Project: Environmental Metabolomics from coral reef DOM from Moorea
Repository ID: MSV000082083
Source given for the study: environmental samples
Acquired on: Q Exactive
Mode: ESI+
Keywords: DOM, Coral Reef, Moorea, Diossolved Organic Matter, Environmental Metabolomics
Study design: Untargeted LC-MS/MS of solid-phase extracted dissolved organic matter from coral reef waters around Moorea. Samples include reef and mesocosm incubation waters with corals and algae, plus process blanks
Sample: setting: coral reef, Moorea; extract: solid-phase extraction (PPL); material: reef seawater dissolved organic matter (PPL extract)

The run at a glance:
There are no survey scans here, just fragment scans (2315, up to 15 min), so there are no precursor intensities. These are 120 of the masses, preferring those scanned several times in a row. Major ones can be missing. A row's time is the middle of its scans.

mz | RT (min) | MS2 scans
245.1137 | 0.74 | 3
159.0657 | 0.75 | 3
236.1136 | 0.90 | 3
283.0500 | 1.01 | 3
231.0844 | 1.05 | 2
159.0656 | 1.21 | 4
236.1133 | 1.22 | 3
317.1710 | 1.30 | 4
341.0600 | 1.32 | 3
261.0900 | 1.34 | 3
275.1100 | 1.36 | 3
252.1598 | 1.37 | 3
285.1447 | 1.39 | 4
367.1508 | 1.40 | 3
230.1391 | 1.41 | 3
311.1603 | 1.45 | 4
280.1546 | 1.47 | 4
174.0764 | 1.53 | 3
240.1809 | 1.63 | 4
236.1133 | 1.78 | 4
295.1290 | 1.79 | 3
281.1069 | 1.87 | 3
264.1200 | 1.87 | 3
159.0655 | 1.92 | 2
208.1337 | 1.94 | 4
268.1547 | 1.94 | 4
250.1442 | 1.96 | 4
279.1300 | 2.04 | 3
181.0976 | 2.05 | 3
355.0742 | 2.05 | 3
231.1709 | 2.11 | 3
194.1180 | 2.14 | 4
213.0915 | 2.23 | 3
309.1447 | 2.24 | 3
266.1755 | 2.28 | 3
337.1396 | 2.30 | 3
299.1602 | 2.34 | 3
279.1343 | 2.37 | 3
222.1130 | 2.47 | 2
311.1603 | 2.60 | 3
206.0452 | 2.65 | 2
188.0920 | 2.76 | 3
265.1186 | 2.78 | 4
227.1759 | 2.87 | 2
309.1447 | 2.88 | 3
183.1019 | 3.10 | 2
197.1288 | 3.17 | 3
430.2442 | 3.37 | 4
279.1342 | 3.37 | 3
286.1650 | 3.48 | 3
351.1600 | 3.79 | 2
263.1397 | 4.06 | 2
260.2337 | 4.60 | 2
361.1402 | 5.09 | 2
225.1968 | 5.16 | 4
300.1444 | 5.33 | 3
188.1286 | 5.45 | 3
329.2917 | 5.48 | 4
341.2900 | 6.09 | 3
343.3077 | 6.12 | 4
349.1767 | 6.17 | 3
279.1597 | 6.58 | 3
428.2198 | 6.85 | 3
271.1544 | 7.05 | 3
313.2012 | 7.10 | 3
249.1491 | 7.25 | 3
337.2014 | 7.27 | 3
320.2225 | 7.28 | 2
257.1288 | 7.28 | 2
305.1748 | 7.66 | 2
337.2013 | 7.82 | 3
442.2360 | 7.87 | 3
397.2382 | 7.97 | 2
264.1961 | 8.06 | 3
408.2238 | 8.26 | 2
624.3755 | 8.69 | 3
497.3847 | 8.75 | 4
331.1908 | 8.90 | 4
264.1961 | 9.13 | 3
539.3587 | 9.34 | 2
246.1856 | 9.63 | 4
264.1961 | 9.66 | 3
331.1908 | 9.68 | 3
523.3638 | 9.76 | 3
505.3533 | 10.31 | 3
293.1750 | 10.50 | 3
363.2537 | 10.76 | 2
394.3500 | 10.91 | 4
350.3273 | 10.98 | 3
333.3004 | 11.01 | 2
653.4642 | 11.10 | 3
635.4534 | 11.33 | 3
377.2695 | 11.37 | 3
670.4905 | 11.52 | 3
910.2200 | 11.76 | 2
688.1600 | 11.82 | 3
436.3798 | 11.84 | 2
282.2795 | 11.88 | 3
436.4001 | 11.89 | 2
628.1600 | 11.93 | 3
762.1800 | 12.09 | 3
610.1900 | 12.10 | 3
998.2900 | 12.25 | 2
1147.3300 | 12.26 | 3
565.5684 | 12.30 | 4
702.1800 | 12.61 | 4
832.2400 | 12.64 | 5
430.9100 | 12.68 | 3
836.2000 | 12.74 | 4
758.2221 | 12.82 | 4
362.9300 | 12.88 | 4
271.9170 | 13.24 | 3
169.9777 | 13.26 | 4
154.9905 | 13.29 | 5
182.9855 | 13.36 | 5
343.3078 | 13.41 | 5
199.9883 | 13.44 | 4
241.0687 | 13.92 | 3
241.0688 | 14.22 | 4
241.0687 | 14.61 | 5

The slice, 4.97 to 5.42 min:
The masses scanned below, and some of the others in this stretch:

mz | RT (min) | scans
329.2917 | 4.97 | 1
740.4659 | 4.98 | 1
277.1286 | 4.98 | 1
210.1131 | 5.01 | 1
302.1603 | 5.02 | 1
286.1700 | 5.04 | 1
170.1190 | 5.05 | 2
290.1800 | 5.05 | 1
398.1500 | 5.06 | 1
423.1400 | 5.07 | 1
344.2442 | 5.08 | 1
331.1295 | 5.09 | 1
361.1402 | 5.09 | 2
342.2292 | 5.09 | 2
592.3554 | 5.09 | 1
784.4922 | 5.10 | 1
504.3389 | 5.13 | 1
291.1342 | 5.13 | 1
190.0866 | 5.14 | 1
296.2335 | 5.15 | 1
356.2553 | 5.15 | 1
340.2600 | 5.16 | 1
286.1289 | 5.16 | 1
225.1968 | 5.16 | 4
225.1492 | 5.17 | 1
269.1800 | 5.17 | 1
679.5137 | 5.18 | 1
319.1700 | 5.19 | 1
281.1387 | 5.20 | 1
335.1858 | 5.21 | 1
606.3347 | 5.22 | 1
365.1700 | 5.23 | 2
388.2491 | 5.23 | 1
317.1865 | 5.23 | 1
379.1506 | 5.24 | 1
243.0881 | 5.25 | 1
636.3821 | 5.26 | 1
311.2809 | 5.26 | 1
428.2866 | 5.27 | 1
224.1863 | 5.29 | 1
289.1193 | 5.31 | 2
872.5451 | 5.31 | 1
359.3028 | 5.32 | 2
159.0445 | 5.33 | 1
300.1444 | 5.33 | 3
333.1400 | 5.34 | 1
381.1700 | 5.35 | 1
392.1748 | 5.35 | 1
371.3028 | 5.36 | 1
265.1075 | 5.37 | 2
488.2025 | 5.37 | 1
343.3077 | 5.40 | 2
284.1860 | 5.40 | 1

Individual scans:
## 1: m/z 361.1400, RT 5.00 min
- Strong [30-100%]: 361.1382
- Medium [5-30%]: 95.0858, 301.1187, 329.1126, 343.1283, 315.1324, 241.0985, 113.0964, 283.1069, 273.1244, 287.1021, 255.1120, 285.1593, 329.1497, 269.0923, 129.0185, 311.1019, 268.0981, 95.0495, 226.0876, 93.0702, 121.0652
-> C18H21N2O6+; most likely C18H20N2O6 as [M+H]+. No structure assigned. This scan alone may not settle the call.
Fragment ions: m/z 93.0702 C7H9+; m/z 95.0495 C6H7O+; m/z 95.0858 C7H11+; m/z 113.0964 C7H13O+; m/z 121.0652 C8H9O+; m/z 129.0185 C5H5O4+; m/z 226.0876 C14H12NO2+; m/z 241.0985 C14H13N2O2+; m/z 268.0981 C16H14NO3+; m/z 269.0923 C15H13N2O3+; m/z 273.1244 C15H17N2O3+; m/z 301.1187 C16H17N2O4+; m/z 361.1382 precursor

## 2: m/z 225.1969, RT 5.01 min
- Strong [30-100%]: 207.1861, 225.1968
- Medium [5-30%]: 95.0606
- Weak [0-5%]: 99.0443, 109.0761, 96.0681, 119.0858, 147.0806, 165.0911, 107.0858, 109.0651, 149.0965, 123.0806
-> C13H25N2O+; most likely C13H24N2O as [M+H]+. No structure assigned.
Possible structures for C13H24N2O [M+H]+ (probability): 1-(1H-imidazol-2-yl)decan-1-ol, CCCCCCCCCC(O)c1ncc[nH]1, p=0.31; none of these, p=0.69
Fragment ions: m/z 95.0606 C5H7N2+; m/z 207.1861 C13H23N2+; m/z 225.1968 precursor

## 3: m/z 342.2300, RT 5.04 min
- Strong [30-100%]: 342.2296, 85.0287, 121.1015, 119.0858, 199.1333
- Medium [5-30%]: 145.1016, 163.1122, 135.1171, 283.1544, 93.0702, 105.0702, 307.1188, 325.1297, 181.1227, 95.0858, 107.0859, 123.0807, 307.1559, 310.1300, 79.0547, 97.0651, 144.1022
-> Low-mass fragments fit 163.1122 C11H15O+, 135.1171 C10H15+, 123.0807 C8H11O+, 121.1015 C9H13+, 119.0858 C9H11+, 107.0859 C8H11+, 105.0702 C8H9+, 97.0651 C6H9O+, 95.0858 C7H11+, 93.0702 C7H9+, 85.0287 C4H5O2+, 79.0547 C6H7+. No formula scored well. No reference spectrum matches.

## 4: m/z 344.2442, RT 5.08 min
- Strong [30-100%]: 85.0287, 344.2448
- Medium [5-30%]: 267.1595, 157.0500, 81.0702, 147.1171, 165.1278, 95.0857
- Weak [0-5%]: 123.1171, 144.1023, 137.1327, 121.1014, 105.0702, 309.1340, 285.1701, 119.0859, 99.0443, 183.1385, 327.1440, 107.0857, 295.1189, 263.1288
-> Level 3: CAR 11:1;O | C18H33NO5 | [M+H]+.
Fragment ions: m/z 81.0702 C6H9+; m/z 85.0287 C4H5O2+; m/z 95.0857 C7H11+; m/z 123.1171 C9H15+; m/z 147.1171 C11H15+; m/z 157.0500 C7H9O4+; m/z 165.1278 C11H17O+; m/z 267.1595 C15H23O4+; m/z 344.2448 precursor

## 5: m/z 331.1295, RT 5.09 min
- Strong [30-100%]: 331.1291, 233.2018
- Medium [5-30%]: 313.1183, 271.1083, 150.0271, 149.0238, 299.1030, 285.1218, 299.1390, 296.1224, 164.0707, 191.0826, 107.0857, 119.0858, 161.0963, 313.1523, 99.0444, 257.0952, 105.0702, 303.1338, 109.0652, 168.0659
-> Precursor loses H2O to 313.1183, CO to 303.1338, CH4O to 299.1030, C2H4O2 to 271.1083. Low-mass fragments fit 168.0659 C8H10NO3+, 119.0858 C9H11+, 109.0652 C7H9O+, 107.0857 C8H11+, 105.0702 C8H9+, 99.0444 C5H7O2+. No formula scored well. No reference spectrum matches.

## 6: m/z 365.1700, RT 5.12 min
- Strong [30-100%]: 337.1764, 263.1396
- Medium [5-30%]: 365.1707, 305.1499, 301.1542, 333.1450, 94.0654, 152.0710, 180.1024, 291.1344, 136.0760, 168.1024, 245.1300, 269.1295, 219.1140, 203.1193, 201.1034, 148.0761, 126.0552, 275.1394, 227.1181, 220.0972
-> Precursor loses C2H4O2 to 305.1499, CH2O2 + H2O to 301.1542. Low-mass fragments fit 168.1024 C9H14NO2+, 152.0710 C8H10NO2+, 136.0760 C8H10NO+, 126.0552 C6H8NO2+, 94.0654 C6H8N+. No formula scored well. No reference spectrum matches.

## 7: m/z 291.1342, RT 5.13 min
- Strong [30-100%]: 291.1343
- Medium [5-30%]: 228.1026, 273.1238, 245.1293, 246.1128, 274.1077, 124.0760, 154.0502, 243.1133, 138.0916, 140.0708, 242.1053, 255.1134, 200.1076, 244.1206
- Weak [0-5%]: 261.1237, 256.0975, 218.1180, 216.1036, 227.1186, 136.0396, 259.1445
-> C15H19N2O4+; most likely C15H18N2O4 as [M+H]+. No structure assigned.
Fragment ions: m/z 124.0760 C7H10NO+; m/z 136.0396 C7H6NO2+; m/z 138.0916 C8H12NO+; m/z 140.0708 C7H10NO2+; m/z 154.0502 C7H8NO3+; m/z 200.1076 C13H14NO+; m/z 218.1180 C13H16NO2+; m/z 227.1186 C14H15N2O+; m/z 228.1026 C14H14NO2+; m/z 242.1053 C14H14N2O2+•; m/z 243.1133 C14H15N2O2+; m/z 244.1206 C14H16N2O2+•; m/z 245.1293 C14H17N2O2+; m/z 246.1128 C14H16NO3+; m/z 255.1134 C15H15N2O2+; m/z 256.0975 C15H14NO3+; m/z 261.1237 C14H17N2O3+; m/z 273.1238 C15H17N2O3+; m/z 274.1077 C15H16NO4+; m/z 291.1343 precursor

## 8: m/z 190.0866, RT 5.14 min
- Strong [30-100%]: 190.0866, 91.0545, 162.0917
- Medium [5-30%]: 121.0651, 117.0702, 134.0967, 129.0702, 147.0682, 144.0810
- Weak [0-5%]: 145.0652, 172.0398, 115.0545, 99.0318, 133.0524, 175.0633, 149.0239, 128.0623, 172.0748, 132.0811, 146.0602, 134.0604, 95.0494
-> Composition C11H12NO2+; not identified further.
Fragment ions: m/z 91.0545 C7H7+; m/z 115.0545 C9H7+; m/z 117.0702 C9H9+; m/z 121.0651 C8H9O+; m/z 129.0702 C10H9+; m/z 134.0967 C9H12N+; m/z 144.0810 C10H10N+; m/z 145.0652 C10H9O+; m/z 147.0682 C9H9NO+•; m/z 162.0917 C10H12NO+; m/z 190.0866 precursor

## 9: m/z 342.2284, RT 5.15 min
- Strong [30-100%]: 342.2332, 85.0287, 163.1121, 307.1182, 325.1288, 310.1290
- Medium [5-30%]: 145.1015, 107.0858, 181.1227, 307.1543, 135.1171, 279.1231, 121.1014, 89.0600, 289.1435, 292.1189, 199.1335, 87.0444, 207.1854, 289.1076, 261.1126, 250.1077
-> Low-mass fragments fit 163.1121 C11H15O+, 135.1171 C10H15+, 121.1014 C9H13+, 107.0858 C8H11+, 89.0600 C4H9O2+, 87.0444 C4H7O2+, 85.0287 C4H5O2+. Commonly read as 89.0600 (polyethylene glycol unit), though other structures fit. No formula scored well. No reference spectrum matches.

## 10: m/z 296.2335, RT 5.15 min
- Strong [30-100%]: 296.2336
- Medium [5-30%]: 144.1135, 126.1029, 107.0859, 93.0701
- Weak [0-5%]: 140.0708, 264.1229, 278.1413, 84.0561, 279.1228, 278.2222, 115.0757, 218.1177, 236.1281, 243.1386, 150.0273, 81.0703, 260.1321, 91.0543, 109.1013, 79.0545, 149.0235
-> Precursor loses H2O to 278.2222. Tentative formulas, best first: C16H30N3O2+, score 0.78. Under C16H30N3O2+: fragment formulas: 144.1135 C6H14N3O+, 140.0708 C7H10NO2+, 126.1029 C6H12N3+, 115.0757 C6H11O2+, 109.1013 C8H13+, 107.0859 C8H11+, 93.0701 C7H9+, 91.0543 C7H7+, 84.0561 C3H6N3+, 81.0703 C6H9+, 79.0545 C6H7+. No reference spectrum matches.

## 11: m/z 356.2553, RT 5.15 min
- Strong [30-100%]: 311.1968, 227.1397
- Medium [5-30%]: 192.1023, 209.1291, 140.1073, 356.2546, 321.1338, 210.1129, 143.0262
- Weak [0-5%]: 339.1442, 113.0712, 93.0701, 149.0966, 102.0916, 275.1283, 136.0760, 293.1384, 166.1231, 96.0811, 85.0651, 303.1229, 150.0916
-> Precursor loses C2H7N to 311.1968. Low-mass fragments fit 140.1073 C8H14NO+. Tentative formulas, best first: C18H34N3O4+, score 0.41. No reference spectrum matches.

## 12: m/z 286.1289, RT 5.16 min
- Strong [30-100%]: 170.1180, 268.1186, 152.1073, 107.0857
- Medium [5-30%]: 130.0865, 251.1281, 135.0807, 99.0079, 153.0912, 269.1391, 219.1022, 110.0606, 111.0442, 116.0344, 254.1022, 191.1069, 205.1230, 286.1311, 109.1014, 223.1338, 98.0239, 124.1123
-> C13H20NO6+; most likely C13H19NO6 as [M+H]+. No structure assigned.
Fragment ions: m/z 98.0239 C4H4NO2+; m/z 99.0079 C4H3O3+; m/z 107.0857 C8H11+; m/z 109.1014 C8H13+; m/z 110.0606 C6H8NO+; m/z 111.0442 C6H7O2+; m/z 116.0344 C4H6NO3+; m/z 124.1123 C8H14N+; m/z 130.0865 C6H12NO2+; m/z 135.0807 C9H11O+; m/z 152.1073 C9H14NO+; m/z 153.0912 C9H13O2+; m/z 170.1180 C9H16NO2+; m/z 191.1069 C12H15O2+; m/z 254.1022 C12H16NO5+; m/z 268.1186 C13H18NO5+; m/z 286.1311 precursor

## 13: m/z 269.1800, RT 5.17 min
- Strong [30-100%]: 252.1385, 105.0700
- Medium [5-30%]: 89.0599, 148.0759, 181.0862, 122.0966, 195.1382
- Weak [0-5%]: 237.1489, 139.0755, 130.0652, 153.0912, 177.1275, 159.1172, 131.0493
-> Low-mass fragments fit 122.0966 C8H12N+, 105.0700 C8H9+. No formula scored well. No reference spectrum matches.

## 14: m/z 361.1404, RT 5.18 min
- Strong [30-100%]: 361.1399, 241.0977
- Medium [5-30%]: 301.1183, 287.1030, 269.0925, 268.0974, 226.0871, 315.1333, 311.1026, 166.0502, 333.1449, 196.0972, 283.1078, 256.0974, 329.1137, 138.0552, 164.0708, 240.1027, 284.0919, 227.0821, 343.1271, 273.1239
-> Composition C18H21N2O6+; not identified further.
Fragment ions: m/z 138.0552 C7H8NO2+; m/z 164.0708 C9H10NO2+; m/z 166.0502 C8H8NO3+; m/z 196.0972 C10H14NO3+; m/z 226.0871 C14H12NO2+; m/z 227.0821 C13H11N2O2+; m/z 240.1027 C15H14NO2+; m/z 241.0977 C14H13N2O2+; m/z 256.0974 C15H14NO3+; m/z 268.0974 C16H14NO3+; m/z 269.0925 C15H13N2O3+; m/z 273.1239 C15H17N2O3+; m/z 283.1078 C16H15N2O3+; m/z 284.0919 C16H14NO4+; m/z 287.1030 C15H15N2O4+; m/z 301.1183 C16H17N2O4+; m/z 311.1026 C17H15N2O4+; m/z 329.1137 C17H17N2O5+; m/z 333.1449 C17H21N2O5+; m/z 361.1399 precursor

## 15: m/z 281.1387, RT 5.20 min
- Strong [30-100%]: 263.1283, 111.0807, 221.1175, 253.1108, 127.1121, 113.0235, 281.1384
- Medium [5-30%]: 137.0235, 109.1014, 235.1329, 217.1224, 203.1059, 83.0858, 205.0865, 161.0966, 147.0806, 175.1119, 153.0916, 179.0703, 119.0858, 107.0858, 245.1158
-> C15H21O5+; most likely C15H20O5 as [M+H]+. No structure assigned.
Fragment ions: m/z 83.0858 C6H11+; m/z 107.0858 C8H11+; m/z 109.1014 C8H13+; m/z 111.0807 C7H11O+; m/z 113.0235 C5H5O3+; m/z 119.0858 C9H11+; m/z 127.1121 C8H15O+; m/z 137.0235 C7H5O3+; m/z 147.0806 C10H11O+; m/z 153.0916 C9H13O2+; m/z 161.0966 C11H13O+; m/z 175.1119 C12H15O+; m/z 179.0703 C10H11O3+; m/z 205.0865 C12H13O3+; m/z 217.1224 C14H17O2+; m/z 221.1175 C13H17O3+; m/z 235.1329 C14H19O3+; m/z 263.1283 C15H19O4+; m/z 281.1384 precursor

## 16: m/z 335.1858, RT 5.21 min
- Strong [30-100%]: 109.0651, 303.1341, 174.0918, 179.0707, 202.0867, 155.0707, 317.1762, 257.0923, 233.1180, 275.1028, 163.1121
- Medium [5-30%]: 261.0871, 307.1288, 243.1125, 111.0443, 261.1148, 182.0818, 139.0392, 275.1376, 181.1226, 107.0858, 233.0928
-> Precursor loses H2O to 317.1762. Low-mass fragments fit 163.1121 C11H15O+, 155.0707 C8H11O3+, 139.0392 C7H7O3+, 111.0443 C6H7O2+, 109.0651 C7H9O+, 107.0858 C8H11+. No formula scored well. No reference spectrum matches.

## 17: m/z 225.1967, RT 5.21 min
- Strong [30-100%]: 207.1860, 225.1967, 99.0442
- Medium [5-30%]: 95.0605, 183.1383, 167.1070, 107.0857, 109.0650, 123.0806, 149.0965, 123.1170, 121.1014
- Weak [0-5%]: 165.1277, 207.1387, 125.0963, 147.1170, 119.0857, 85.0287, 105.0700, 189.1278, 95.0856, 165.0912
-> C13H25N2O+; most likely C13H24N2O as [M+H]+. No structure assigned.
Fragment ions: m/z 95.0605 C5H7N2+; m/z 107.0857 C8H11+; m/z 109.0650 C7H9O+; m/z 121.1014 C9H13+; m/z 123.0806 C8H11O+; m/z 123.1170 C9H15+; m/z 165.1277 C11H17O+; m/z 207.1860 C13H23N2+; m/z 225.1967 precursor

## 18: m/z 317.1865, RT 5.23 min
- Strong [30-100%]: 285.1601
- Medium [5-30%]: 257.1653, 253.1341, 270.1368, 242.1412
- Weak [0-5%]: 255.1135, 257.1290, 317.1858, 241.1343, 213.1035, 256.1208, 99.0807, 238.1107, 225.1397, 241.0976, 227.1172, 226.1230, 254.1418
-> [M+H]+ of C18H24N2O3; a weak lead is Amquinate, CCCc1cc2c(O)c(C(=O)OC)cnc2cc1N(CC)CC or something close to it.
Possible structures for C18H24N2O3 [M+H]+ (probability): Amquinate, CCCc1cc2c(O)c(C(=O)OC)cnc2cc1N(CC)CC, p=0.19; CCC1=C(C)C(=O)NC1=Cc1[nH]c(C)c(C)c1CCC(=O)OC, p=0.08; none of these, p=0.73
Fragment ions: m/z 253.1341 C16H17N2O+; m/z 257.1653 C16H21N2O+; m/z 285.1601 C17H21N2O2+; m/z 317.1858 precursor

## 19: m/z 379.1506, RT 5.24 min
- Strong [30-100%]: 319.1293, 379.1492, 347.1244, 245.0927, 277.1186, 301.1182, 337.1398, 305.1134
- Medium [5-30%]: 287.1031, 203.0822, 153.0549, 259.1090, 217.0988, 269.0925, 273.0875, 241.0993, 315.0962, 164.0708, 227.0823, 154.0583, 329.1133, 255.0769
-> C18H23N2O7+; most likely C18H22N2O7 as [M+H]+. No structure assigned.
Fragment ions: m/z 153.0549 C8H9O3+; m/z 164.0708 C9H10NO2+; m/z 203.0822 C11H11N2O2+; m/z 227.0823 C13H11N2O2+; m/z 245.0927 C13H13N2O3+; m/z 259.1090 C14H15N2O3+; m/z 269.0925 C15H13N2O3+; m/z 273.0875 C14H13N2O4+; m/z 277.1186 C14H17N2O4+; m/z 287.1031 C15H15N2O4+; m/z 301.1182 C16H17N2O4+; m/z 305.1134 C15H17N2O5+; m/z 319.1293 C16H19N2O5+; m/z 329.1133 C17H17N2O5+; m/z 337.1398 C16H21N2O6+; m/z 347.1244 C17H19N2O6+; m/z 379.1492 precursor

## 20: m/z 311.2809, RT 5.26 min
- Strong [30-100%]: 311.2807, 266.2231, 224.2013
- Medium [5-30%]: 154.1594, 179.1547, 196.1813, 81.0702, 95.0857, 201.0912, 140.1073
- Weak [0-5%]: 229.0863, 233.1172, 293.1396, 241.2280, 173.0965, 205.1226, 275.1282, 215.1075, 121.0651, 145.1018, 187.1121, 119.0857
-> Precursor loses C2H7N to 266.2231. Low-mass fragments fit 154.1594 C10H20N+, 140.1073 C8H14NO+, 95.0857 C7H11+, 81.0702 C6H9+. Tentative formulas, best first: C17H35N4O+, score 0.20. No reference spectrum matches.

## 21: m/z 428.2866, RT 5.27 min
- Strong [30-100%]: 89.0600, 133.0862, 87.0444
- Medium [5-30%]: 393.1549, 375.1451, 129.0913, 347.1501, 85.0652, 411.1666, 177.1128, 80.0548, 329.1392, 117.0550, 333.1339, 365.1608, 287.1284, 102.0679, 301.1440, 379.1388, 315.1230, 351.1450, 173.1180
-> C19H42NO9+; most likely C19H38O9 as [M+NH4]+. No structure assigned. Likely class: Organooxygen compounds.
Possible structures for C19H38O9 [M+NH4]+ (probability): C=CCOCCOCCOCCOCCOCCOCCOCCOCCO, p=0.29; C=C(C)OCCOCCOCCOCCOCCOCCOCCOCCO, p=0.05; none of these, p=0.66
Fragment ions: m/z 85.0652 C5H9O+; m/z 87.0444 C4H7O2+; m/z 89.0600 C4H9O2+; m/z 117.0550 C5H9O3+; m/z 129.0913 C7H13O2+; m/z 133.0862 C6H13O3+; m/z 173.1180 C9H17O3+; m/z 177.1128 C8H17O4+

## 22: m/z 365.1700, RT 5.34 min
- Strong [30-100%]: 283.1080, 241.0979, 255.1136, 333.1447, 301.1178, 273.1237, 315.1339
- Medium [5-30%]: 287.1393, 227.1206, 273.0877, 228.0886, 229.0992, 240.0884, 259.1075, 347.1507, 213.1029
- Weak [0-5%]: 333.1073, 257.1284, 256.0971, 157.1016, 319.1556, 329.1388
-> C18H25N2O6+; most likely C18H24N2O6 as [M+H]+. No structure assigned.
Fragment ions: m/z 157.1016 C12H13+; m/z 213.1029 C13H13N2O+; m/z 255.1136 C15H15N2O2+; m/z 256.0971 C15H14NO3+; m/z 257.1284 C15H17N2O2+; m/z 259.1075 C14H15N2O3+; m/z 273.1237 C15H17N2O3+; m/z 283.1080 C16H15N2O3+; m/z 287.1393 C16H19N2O3+; m/z 315.1339 C17H19N2O4+; m/z 333.1447 C17H21N2O5+

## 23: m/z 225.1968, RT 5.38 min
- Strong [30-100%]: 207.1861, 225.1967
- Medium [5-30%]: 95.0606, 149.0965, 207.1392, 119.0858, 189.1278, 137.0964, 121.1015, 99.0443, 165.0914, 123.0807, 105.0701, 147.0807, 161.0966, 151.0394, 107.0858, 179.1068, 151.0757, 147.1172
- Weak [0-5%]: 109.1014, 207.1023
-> C13H25N2O+; most likely C13H24N2O as [M+H]+. No structure assigned.
Fragment ions: m/z 95.0606 C5H7N2+; m/z 105.0701 C8H9+; m/z 107.0858 C8H11+; m/z 109.1014 C8H13+; m/z 119.0858 C9H11+; m/z 121.1015 C9H13+; m/z 123.0807 C8H11O+; m/z 137.0964 C9H13O+; m/z 147.1172 C11H15+; m/z 207.1861 C13H23N2+; m/z 225.1967 precursor

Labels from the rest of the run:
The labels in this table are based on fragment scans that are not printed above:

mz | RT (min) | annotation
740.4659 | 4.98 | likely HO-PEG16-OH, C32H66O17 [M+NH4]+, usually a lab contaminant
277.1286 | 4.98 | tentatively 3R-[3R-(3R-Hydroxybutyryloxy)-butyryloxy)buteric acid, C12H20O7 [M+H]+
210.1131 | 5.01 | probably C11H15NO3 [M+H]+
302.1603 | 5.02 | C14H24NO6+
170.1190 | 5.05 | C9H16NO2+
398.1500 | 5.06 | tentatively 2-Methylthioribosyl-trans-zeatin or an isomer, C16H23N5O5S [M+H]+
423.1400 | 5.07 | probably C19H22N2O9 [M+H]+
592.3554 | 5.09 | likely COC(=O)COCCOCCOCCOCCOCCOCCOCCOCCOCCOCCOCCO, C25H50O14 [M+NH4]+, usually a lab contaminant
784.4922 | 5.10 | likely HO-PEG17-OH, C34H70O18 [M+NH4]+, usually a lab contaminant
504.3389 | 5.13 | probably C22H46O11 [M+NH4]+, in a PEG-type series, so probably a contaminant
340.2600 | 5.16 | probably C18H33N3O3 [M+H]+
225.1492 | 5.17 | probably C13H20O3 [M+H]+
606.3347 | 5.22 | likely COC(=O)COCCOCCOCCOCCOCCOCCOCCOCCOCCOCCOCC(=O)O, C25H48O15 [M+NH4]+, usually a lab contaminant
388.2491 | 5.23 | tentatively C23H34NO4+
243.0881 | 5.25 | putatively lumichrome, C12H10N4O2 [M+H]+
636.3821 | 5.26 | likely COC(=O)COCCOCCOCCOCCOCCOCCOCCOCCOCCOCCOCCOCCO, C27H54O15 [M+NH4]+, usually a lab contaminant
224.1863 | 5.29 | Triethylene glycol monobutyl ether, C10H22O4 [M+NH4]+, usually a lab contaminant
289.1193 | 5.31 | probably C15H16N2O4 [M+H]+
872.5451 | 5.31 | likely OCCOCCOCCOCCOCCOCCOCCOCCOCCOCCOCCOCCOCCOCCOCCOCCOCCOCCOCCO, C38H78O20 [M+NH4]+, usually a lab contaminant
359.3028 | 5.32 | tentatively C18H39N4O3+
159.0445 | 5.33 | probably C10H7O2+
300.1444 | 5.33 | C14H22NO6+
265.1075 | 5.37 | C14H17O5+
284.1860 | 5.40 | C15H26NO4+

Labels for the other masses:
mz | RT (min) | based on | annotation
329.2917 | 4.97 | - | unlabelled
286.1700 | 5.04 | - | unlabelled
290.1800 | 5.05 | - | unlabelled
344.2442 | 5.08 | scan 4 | CAR 11:1;O, C18H33NO5 [M+H]+
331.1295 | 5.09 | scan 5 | unlabelled
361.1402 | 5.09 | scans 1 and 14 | probably C18H20N2O6 [M+H]+
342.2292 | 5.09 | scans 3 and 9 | unlabelled
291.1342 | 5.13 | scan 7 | probably C15H18N2O4 [M+H]+
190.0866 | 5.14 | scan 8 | C11H12NO2+
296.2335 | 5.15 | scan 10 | unlabelled
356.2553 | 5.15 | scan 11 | unlabelled
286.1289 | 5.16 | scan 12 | probably C13H19NO6 [M+H]+
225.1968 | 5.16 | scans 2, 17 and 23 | probably C13H24N2O [M+H]+
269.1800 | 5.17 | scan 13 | unlabelled
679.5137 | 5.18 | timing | probably [2M+H]+ of the molecule that gives 340.2600 (C18H33N3O3)
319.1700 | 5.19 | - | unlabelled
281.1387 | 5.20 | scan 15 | probably C15H20O5 [M+H]+
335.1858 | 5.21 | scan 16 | unlabelled
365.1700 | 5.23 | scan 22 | probably C18H24N2O6 [M+H]+
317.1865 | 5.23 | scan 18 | tentatively Amquinate or an isomer, C18H24N2O3 [M+H]+
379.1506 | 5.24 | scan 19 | probably C18H22N2O7 [M+H]+
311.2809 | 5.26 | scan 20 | unlabelled
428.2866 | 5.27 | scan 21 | probably C19H38O9 [M+NH4]+
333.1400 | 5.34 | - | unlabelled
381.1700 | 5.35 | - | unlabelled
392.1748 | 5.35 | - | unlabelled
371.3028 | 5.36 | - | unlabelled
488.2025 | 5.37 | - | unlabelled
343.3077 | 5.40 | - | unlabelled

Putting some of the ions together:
- At 5.16 min, 2 masses probably come from one molecule, C18H33N3O3: 340.2600 [M+H]+ and 679.5137 [2M+H]+.